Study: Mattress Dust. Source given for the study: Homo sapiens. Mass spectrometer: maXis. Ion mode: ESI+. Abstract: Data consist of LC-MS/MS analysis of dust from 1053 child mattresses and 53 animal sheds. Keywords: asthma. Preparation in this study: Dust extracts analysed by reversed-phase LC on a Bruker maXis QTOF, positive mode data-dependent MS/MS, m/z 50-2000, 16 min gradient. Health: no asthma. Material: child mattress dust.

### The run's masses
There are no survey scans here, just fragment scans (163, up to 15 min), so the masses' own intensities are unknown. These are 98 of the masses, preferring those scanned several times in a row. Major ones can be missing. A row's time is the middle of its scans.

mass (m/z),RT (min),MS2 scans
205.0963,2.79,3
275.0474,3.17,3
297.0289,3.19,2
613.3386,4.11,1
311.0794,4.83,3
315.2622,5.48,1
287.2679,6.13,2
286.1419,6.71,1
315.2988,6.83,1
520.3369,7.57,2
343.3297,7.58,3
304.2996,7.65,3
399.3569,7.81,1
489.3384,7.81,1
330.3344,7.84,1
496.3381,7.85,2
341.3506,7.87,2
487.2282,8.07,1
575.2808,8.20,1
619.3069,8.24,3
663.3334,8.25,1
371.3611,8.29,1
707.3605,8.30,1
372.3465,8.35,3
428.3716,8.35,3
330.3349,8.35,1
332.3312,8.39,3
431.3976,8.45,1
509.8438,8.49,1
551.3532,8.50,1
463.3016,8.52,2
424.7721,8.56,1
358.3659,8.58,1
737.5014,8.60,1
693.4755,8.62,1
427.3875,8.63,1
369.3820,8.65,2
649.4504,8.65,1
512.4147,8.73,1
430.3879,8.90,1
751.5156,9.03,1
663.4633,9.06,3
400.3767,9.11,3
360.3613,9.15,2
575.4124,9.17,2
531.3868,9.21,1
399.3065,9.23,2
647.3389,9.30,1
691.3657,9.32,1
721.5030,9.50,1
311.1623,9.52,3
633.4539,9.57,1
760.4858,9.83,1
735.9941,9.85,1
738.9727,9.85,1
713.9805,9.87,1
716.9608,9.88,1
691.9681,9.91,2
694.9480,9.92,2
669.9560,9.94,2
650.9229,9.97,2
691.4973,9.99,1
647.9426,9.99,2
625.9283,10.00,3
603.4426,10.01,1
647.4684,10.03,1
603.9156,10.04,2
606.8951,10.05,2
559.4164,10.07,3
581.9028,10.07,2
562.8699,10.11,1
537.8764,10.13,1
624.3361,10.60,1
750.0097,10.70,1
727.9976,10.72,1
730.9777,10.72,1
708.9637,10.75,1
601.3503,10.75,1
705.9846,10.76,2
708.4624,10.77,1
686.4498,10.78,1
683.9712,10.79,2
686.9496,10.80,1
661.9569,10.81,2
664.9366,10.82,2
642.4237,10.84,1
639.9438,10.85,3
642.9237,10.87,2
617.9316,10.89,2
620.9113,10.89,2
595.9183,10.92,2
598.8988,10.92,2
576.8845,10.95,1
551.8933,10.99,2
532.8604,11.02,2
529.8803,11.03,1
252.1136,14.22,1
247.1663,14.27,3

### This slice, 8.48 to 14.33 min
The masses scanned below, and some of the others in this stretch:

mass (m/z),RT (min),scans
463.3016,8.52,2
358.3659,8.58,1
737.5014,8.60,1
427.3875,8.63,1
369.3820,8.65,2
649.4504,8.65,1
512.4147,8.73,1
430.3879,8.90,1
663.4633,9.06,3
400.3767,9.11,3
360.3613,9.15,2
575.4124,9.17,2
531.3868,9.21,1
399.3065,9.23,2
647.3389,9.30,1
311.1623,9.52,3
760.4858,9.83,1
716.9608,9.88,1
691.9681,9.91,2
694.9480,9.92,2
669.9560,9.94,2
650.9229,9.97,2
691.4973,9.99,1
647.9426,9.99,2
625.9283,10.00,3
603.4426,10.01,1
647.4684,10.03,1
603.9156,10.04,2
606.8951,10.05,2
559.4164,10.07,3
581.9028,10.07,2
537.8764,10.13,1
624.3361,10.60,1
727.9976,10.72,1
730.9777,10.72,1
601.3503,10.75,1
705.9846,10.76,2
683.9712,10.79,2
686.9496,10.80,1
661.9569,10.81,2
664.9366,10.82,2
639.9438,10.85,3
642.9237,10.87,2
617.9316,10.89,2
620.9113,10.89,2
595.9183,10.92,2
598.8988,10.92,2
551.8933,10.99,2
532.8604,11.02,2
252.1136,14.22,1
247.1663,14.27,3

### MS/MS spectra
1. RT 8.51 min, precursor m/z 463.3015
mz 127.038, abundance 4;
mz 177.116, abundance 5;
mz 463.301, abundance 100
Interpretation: The ion is C25H44NaO6+. This ion alone may not settle the call.

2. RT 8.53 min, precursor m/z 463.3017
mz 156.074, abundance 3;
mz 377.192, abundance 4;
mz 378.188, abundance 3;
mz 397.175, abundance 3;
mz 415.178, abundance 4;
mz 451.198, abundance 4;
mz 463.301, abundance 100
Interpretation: Best ion formula, uncertain: C25H44NaO6+. This ion alone may not settle the call.

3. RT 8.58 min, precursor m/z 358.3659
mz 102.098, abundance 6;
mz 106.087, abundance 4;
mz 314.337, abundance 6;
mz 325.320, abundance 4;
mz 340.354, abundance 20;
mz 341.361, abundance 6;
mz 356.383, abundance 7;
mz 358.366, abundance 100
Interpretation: The ion is C22H48NO2+. This scan alone may not settle the call.

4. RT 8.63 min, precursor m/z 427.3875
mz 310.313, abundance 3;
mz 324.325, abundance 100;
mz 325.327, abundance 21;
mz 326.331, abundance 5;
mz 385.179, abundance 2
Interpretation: [M+H]+ of C25H50N2O3; a weak lead is carboxymethyl-dimethyl-[3-(octadecanoylamino)propyl]azanium, CCCCCCCCCCCCCCCCCC(=O)NCCC[N+](C)(C)CC(=O)[O-] or something close to it.
Annotated peaks:
- 324.325 C21H42NO+

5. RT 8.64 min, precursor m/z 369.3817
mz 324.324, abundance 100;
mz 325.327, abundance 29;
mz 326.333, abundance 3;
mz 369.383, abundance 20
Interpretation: Likely Stearamidopropyl dimethylamine, CCCCCCCCCCCCCCCCCC(=O)NCCCN(C)C or a close isomer (C23H48N2O, [M+H]+).
Annotated peaks:
- 324.324 C21H42NO+ loss of C2H7N
- 369.383 precursor

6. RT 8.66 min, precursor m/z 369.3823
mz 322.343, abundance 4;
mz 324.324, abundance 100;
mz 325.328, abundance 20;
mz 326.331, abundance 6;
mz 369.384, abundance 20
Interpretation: Likely Stearamidopropyl dimethylamine, CCCCCCCCCCCCCCCCCC(=O)NCCCN(C)C or a close isomer (C23H48N2O, [M+H]+). Likely class: Fatty Acyls.
Annotated peaks:
- 322.343 C22H44N+ loss of CH5NO
- 324.324 C21H42NO+ loss of C2H7N
- 369.384 precursor

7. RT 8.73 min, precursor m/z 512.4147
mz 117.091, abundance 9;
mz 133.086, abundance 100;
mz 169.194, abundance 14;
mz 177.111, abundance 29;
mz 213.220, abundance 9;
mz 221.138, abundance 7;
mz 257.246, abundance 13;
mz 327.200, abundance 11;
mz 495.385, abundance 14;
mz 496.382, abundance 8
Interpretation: [M+NH4]+ of C26H54O8; a weak lead is Dodecylheptaglycol, CCCCCCCCCCCCOCCOCCOCCOCCOCCOCCOCCO or something close to it. Likely class: Organooxygen compounds.
Annotated peaks:
- 117.091 C6H13O2+
- 169.194 C12H25+
- 213.220 C14H29O+
- 221.138 C10H21O5+
- 257.246 C16H33O2+
- 327.200 C14H31O8+
- 495.385 C26H55O8+ loss of NH3
- 496.382 C25H54NO8+ loss of CH4

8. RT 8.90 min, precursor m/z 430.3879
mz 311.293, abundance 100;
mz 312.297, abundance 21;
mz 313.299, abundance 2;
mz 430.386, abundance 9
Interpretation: [M]+ of C25H52NO4; a weak lead is bis(2-hydroxyethyl)-methyl-(2-octadecanoyloxyethyl)azanium, CCCCCCCCCCCCCCCCCC(=O)OCC[N+](C)(CCO)CCO or something close to it.
Annotated peaks:
- 311.293 C20H39O2+
- 430.386 precursor

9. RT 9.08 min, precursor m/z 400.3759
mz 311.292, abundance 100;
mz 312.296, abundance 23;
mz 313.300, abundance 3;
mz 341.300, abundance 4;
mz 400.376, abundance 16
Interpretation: [M]+ of C24H50NO3; a weak lead is 2-hydroxyethyl-dimethyl-(2-octadecanoyloxyethyl)azanium, CCCCCCCCCCCCCCCCCC(=O)OCC[N+](C)(C)CCO or something close to it.
Annotated peaks:
- 311.292 C20H39O2+ loss of C4H11NO
- 400.376 precursor

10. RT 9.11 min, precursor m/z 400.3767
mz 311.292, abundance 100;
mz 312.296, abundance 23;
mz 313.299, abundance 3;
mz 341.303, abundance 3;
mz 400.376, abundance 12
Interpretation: [M]+ of C24H50NO3; a weak lead is 2-hydroxyethyl-dimethyl-(2-octadecanoyloxyethyl)azanium, CCCCCCCCCCCCCCCCCC(=O)OCC[N+](C)(C)CCO or something close to it.
Annotated peaks:
- 311.292 C20H39O2+ loss of C4H11NO
- 400.376 precursor

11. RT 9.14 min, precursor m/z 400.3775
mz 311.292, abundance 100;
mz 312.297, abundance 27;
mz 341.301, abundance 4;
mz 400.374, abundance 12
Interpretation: [M]+ of C24H50NO3; a weak lead is 2-hydroxyethyl-dimethyl-(2-octadecanoyloxyethyl)azanium, CCCCCCCCCCCCCCCCCC(=O)OCC[N+](C)(C)CCO or something close to it.
Annotated peaks:
- 311.292 C20H39O2+ loss of C4H11NO
- 400.374 precursor

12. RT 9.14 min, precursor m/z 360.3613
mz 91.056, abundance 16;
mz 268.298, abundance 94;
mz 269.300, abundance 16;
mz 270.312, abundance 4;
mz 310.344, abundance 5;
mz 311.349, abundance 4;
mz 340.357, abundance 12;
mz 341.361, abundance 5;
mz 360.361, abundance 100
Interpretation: [M]+ of C25H46N; a weak lead is Cetalkonium, CCCCCCCCCCCCCCCC[N+](C)(C)Cc1ccccc1 or something close to it. This scan alone may not settle the call.
Annotated peaks:
- 268.298 C18H38N+ loss of C7H8
- 310.344 C21H44N+ loss of C4H2
- 360.361 precursor

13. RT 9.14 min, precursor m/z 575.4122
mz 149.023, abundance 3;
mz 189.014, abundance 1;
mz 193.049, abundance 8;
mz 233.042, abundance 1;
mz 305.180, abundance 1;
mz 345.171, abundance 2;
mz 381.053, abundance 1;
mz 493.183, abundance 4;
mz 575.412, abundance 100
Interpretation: The ion is C29H60NaO9+. This ion alone may not settle the call.

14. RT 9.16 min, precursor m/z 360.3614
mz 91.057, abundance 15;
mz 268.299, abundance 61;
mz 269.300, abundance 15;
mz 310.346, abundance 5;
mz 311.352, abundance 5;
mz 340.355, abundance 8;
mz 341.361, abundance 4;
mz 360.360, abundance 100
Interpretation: [M]+ of C25H46N; a weak lead is Cetalkonium, CCCCCCCCCCCCCCCC[N+](C)(C)Cc1ccccc1 or something close to it. This scan alone may not settle the call.
Annotated peaks:
- 268.299 C18H38N+ loss of C7H8
- 310.346 C21H44N+ loss of C4H2
- 360.360 precursor

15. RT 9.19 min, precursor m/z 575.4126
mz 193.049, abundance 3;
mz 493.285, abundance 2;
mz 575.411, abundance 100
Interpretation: The ion is C29H60NaO9+. This ion alone may not settle the call.

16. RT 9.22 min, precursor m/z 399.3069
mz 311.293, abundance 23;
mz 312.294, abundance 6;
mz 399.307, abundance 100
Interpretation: [M+Na]+ of C21H44O5; a weak lead is 2-[2-[2-(2-tridecan-7-yloxyethoxy)ethoxy]ethoxy]ethanol, CCCCCCC(CCCCCC)OCCOCCOCCOCCO or something close to it. This ion alone may not settle the call.
Annotated peaks:
- 311.293 C20H39O2+
- 399.307 precursor

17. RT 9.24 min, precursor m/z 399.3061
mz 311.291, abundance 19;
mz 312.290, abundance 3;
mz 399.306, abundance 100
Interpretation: [M+Na]+ of C21H44O5; a weak lead is 2-[2-[2-(2-tridecan-7-yloxyethoxy)ethoxy]ethoxy]ethanol, CCCCCCC(CCCCCC)OCCOCCOCCOCCO or something close to it. This ion alone may not settle the call.
Annotated peaks:
- 311.291 C20H39O2+
- 399.306 precursor

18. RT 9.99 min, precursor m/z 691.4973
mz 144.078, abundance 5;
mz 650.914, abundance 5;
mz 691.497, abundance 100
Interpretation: Best ion formula, uncertain: C35H72NaO11+. This scan alone may not settle the call.

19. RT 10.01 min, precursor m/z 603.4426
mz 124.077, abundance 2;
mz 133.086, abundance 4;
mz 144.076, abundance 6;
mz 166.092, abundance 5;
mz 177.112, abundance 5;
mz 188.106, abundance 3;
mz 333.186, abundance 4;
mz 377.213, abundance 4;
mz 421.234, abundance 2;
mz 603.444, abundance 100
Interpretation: Likely formula C31H64O9 ([M+Na]+, ion C31H64NaO9+).
Annotated peaks:
- 333.186 C14H30NaO7+
- 377.213 C16H34NaO8+
- 603.444 precursor
Possible structures for C31H64O9 [M+Na]+ (probability):
- 0.28 CCCCCCCCCCCCCCCOCCOCCOCCOCCOCCOCCOCCOCCO
- 0.16 CCCCCCCCCCCCCOCCOCCOCCOCCOCCOCCOCCOCCOCC
- 0.04 CCCCCCCCCCCCOCC(C)OCC(C)OCC(C)OCCOCCOCCOCCOCCO
- 0.52 other

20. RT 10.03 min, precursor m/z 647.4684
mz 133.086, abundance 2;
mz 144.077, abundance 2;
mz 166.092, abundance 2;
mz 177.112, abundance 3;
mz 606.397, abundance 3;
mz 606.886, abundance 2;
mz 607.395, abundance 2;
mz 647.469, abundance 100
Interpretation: Best ion formula, uncertain: C33H68NaO10+. This scan alone may not settle the call.

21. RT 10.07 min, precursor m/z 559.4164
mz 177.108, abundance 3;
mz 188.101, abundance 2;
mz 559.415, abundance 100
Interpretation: Best ion formula, uncertain: C29H60NaO8+. This ion alone may not settle the call.

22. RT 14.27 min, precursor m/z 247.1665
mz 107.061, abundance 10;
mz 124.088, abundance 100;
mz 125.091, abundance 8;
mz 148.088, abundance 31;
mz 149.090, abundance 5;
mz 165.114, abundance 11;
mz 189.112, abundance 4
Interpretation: Best ion formula, uncertain: C12H19N6+.
Annotated peaks:
- 107.061 C6H7N2+
- 124.088 C6H10N3+
- 148.088 C8H10N3+ loss of C4H9N3
- 165.114 C8H13N4+ loss of C4H6N2

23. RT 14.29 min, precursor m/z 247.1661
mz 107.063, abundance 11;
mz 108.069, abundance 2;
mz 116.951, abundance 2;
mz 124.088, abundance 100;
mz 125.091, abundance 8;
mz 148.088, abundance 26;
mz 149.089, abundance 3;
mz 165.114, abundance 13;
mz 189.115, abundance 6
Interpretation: Best ion formula, uncertain: C12H19N6+.
Annotated peaks:
- 124.088 C6H10N3+
- 148.088 C8H10N3+ loss of C4H9N3
- 165.114 C8H13N4+ loss of C4H6N2
- 189.115 C10H13N4+ loss of C2H6N2

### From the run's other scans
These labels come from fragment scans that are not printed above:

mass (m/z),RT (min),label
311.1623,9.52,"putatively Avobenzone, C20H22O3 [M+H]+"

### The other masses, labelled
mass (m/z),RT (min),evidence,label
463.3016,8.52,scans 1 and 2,probably C25H44NaO6+
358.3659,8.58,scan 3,probably C22H48NO2+
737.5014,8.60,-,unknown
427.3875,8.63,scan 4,"tentatively carboxymethyl-dimethyl-[3-(octadecanoylamino)propyl]azanium or an isomer, C25H50N2O3 [M+H]+, usually a lab contaminant"
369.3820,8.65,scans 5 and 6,"likely Stearamidopropyl dimethylamine or an isomer, C23H48N2O [M+H]+, usually a lab contaminant"
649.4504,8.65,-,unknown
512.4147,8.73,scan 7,"tentatively Dodecylheptaglycol or an isomer, C26H54O8 [M+NH4]+, usually a lab contaminant"
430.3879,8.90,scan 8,"tentatively bis(2-hydroxyethyl)-methyl-(2-octadecanoyloxyethyl)azanium or an isomer, C25H52NO4 [M]+, usually a lab contaminant"
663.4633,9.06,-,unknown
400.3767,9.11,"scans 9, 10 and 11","tentatively 2-hydroxyethyl-dimethyl-(2-octadecanoyloxyethyl)azanium or an isomer, C24H50NO3 [M]+, usually a lab contaminant"
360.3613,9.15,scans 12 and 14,"tentatively Cetalkonium or an isomer, C25H46N [M]+, usually a lab contaminant"
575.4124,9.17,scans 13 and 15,probably C29H60NaO9+
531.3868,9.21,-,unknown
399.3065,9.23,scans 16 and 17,"tentatively 2-[2-[2-(2-tridecan-7-yloxyethoxy)ethoxy]ethoxy]ethanol or an isomer, C21H44O5 [M+Na]+, usually a lab contaminant"
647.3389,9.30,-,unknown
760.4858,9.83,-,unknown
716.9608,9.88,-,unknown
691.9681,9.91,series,"probably an ethoxylated polymer, one of a series 44.026 Da apart in neutral mass"
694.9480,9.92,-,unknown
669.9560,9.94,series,"probably an ethoxylated polymer, one of a series 44.026 Da apart in neutral mass"
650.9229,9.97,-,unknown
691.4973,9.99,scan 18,tentatively C35H72NaO11+
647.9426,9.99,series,"probably an ethoxylated polymer, one of a series 44.026 Da apart in neutral mass"
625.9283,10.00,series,"probably an ethoxylated polymer, one of a series 44.026 Da apart in neutral mass"
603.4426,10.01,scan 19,probably C31H64O9 [M+Na]+
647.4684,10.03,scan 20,tentatively C33H68NaO10+
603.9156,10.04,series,"probably an ethoxylated polymer, one of a series 44.026 Da apart in neutral mass"
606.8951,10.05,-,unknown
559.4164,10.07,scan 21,tentatively C29H60NaO8+
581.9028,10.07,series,"probably an ethoxylated polymer, one of a series 44.026 Da apart in neutral mass"
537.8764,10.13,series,"probably an ethoxylated polymer, one of a series 44.026 Da apart in neutral mass"
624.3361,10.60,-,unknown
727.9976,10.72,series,"probably an ethoxylated polymer, one of a series 44.026 Da apart in neutral mass"
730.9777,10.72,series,"probably an ethoxylated polymer, one of a series 44.026 Da apart in neutral mass"
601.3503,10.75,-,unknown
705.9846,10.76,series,"probably an ethoxylated polymer, one of a series 44.026 Da apart in neutral mass"
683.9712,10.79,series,"probably an ethoxylated polymer, one of a series 44.026 Da apart in neutral mass"
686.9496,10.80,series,"probably an ethoxylated polymer, one of a series 44.026 Da apart in neutral mass"
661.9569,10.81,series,"probably an ethoxylated polymer, one of a series 44.026 Da apart in neutral mass"
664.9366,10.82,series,"probably an ethoxylated polymer, one of a series 44.026 Da apart in neutral mass"
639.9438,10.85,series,"probably an ethoxylated polymer, one of a series 44.026 Da apart in neutral mass"
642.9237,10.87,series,"probably an ethoxylated polymer, one of a series 44.026 Da apart in neutral mass"
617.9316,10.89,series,"probably an ethoxylated polymer, one of a series 44.026 Da apart in neutral mass"
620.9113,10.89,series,"probably an ethoxylated polymer, one of a series 44.026 Da apart in neutral mass"
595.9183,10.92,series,"probably an ethoxylated polymer, one of a series 44.026 Da apart in neutral mass"
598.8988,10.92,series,"probably an ethoxylated polymer, one of a series 44.026 Da apart in neutral mass"
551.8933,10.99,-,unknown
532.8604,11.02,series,"probably an ethoxylated polymer, one of a series 44.026 Da apart in neutral mass"
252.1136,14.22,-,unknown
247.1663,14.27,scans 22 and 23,tentatively C12H19N6+